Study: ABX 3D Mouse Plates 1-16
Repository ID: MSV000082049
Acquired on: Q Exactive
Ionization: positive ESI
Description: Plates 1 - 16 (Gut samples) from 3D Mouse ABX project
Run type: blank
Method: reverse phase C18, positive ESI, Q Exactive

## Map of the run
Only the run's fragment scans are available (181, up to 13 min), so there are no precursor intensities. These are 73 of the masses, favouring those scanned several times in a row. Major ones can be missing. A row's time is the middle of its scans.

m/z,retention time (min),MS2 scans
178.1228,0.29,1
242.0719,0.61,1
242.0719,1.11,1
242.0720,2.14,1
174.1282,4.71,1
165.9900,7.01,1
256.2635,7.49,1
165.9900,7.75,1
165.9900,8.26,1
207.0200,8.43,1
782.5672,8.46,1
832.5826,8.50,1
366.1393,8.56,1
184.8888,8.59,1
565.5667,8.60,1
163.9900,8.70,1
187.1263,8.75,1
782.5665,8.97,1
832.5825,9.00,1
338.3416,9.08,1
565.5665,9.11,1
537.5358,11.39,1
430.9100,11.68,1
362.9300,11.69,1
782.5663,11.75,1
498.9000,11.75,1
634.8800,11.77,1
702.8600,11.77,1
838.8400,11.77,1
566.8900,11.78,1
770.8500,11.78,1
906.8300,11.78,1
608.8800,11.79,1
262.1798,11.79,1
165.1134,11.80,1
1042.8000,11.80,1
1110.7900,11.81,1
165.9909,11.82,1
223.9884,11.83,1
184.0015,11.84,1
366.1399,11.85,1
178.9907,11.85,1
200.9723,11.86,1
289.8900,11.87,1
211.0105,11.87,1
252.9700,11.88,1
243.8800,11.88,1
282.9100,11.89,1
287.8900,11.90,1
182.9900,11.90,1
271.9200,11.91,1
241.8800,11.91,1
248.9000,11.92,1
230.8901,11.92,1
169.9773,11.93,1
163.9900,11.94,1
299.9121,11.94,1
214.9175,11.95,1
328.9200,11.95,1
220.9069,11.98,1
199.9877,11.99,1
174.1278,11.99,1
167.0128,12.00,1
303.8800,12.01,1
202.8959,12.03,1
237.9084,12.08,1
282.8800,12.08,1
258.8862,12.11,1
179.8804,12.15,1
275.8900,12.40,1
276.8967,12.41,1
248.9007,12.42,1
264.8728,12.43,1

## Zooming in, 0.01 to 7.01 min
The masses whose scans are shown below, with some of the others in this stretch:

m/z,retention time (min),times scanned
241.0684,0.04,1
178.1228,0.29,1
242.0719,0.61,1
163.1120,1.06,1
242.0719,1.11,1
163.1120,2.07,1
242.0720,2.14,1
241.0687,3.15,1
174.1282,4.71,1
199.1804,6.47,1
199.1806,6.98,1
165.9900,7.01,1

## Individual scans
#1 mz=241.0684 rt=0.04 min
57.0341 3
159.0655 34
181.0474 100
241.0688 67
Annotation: [M+Na]+ of C9H14O6: triacetin, CC(=O)OCC(COC(C)=O)OC(C)=O, or an isomer much like it. Estimated probability 0.96. Class: Glycerolipids.
Annotated peaks:
  159.0655 C7H11O4+
  181.0474 C7H10NaO4+
  241.0688 C9H14NaO6+ precursor
Structure candidates for C9H14O6 [M+Na]+, most likely first:
  triacetin, CC(=O)OCC(COC(C)=O)OC(C)=O 47%
  none of these 53%

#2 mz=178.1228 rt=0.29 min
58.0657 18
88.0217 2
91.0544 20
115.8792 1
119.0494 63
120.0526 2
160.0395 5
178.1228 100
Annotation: The ion is C11H16NO+. Estimated probability 1.00. Class: Benzene and substituted derivatives.
Annotated peaks:
  58.0657 C3H8N+
  91.0544 C7H7+
  119.0494 C8H7O+
  178.1228 C11H16NO+ precursor
Structure candidates for C11H16NO [M]+, most likely first:
  (3-formylphenyl)methyl-trimethylazanium, C[N+](C)(C)Cc1cccc(C=O)c1 29%
  (2-formylphenyl)methyl-trimethylazanium, C[N+](C)(C)Cc1ccccc1C=O 27%
  trimethyl(phenacyl)azanium, C[N+](C)(C)CC(=O)c1ccccc1 16%
  (4-formylphenyl)methyl-trimethylazanium, C[N+](C)(C)Cc1ccc(C=O)cc1 4%
  none of these 24%

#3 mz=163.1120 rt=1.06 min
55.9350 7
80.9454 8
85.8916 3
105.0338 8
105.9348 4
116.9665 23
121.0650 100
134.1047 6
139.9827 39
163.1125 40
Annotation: Likely formula C11H14O ([M+H]+, ion C11H15O+). Estimated probability 0.91.
Annotated peaks:
  105.0338 C7H5O+
  121.0650 C8H9O+
  163.1125 C11H15O+ precursor
Structure candidates for C11H14O [M+H]+, most likely first:
  4'-Isopropylacetophenone, CC(=O)c1ccc(C(C)C)cc1 44%
  none of these 56%

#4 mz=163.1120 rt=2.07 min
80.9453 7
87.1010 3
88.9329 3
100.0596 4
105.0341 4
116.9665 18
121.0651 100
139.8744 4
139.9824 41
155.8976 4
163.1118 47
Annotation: Likely formula C11H14O ([M+H]+, ion C11H15O+). Estimated probability 0.90.
Annotated peaks:
  105.0341 C7H5O+
  121.0651 C8H9O+
  163.1118 C11H15O+ precursor
Structure candidates for C11H14O [M+H]+, most likely first:
  4'-Isopropylacetophenone, CC(=O)c1ccc(C(C)C)cc1 44%
  none of these 56%

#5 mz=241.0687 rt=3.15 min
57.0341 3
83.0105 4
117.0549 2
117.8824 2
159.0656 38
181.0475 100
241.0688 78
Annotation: [M+Na]+ of C9H14O6: triacetin, CC(=O)OCC(COC(C)=O)OC(C)=O, or an isomer much like it. Estimated probability 0.94.
Annotated peaks:
  83.0105 C2H4NaO2+
  159.0656 C7H11O4+
  181.0475 C7H10NaO4+
  241.0688 C9H14NaO6+ precursor
Structure candidates for C9H14O6 [M+Na]+, most likely first:
  triacetin, CC(=O)OCC(COC(C)=O)OC(C)=O 41%
  [2-acetyloxy-2-(2-oxopropoxy)ethyl] acetate, CC(=O)COC(COC(C)=O)OC(C)=O 4%
  none of these 55%

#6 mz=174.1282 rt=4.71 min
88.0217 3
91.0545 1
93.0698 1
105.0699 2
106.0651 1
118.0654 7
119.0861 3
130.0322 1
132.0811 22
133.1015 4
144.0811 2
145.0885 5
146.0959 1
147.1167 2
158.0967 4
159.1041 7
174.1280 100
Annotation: [M+H]+ of C12H15N. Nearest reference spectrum 2,2,4-Trimethyl-1,2-dihydroquinoline, CC1=CC(C)(C)Nc2ccccc21; the fit is partial, so an isomer is as likely. (Quinolines and derivatives).
Annotated peaks:
  118.0654 C8H8N+
  132.0811 C9H10N+
  144.0811 C10H10N+
  145.0885 C10H11N+•
  158.0967 C11H12N+
  159.1041 C11H13N+•
  174.1280 C12H16N+ precursor

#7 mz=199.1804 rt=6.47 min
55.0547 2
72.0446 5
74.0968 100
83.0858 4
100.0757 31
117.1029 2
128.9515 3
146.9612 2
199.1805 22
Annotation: Likely formula C11H22N2O ([M+H]+, ion C11H23N2O+). Estimated probability 0.96. Class: Organic carbonic acids and derivatives.
Annotated peaks:
  72.0446 C3H6NO+
  74.0968 C4H12N+
  83.0858 C6H11+
  100.0757 C5H10NO+
  199.1805 C11H23N2O+ precursor
Structure candidates for C11H22N2O [M+H]+, most likely first:
  3-cyclohexyl-1,1-diethylurea, CCN(CC)C(=O)NC1CCCCC1 20%
  none of these 80%

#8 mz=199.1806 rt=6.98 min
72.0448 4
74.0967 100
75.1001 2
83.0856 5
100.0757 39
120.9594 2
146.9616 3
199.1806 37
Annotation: Likely formula C11H22N2O ([M+H]+, ion C11H23N2O+). Estimated probability 0.96. Class: Organic carbonic acids and derivatives.
Annotated peaks:
  72.0448 C3H6NO+
  74.0967 C4H12N+
  83.0856 C6H11+
  100.0757 C5H10NO+
  199.1806 C11H23N2O+ precursor
Structure candidates for C11H22N2O [M+H]+, most likely first:
  3-cyclohexyl-1,1-diethylurea, CCN(CC)C(=O)NC1CCCCC1 20%
  none of these 80%

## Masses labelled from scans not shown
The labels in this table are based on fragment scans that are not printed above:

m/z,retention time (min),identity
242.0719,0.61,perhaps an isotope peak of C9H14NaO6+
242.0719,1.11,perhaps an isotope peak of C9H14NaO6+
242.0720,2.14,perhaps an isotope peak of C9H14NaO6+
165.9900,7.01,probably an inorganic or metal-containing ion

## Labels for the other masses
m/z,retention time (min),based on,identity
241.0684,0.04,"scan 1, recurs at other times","triacetin or an isomer, C9H14O6 [M+Na]+ (perhaps background, or a peak's tail)"
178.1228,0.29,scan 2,C11H16NO+
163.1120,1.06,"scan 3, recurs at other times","probably C11H14O [M+H]+ (perhaps background, or a peak's tail)"
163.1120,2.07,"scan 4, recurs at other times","probably C11H14O [M+H]+ (perhaps background, or a peak's tail)"
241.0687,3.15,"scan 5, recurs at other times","triacetin or an isomer, C9H14O6 [M+Na]+ (perhaps background, or a peak's tail)"
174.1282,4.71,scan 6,"tentatively 2,2,4-Trimethyl-1,2-dihydroquinoline or an isomer, C12H15N [M+H]+, usually a lab contaminant"
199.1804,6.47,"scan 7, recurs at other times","probably C11H22N2O [M+H]+ (perhaps background, or a peak's tail)"
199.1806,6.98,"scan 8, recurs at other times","probably C11H22N2O [M+H]+ (perhaps background, or a peak's tail)"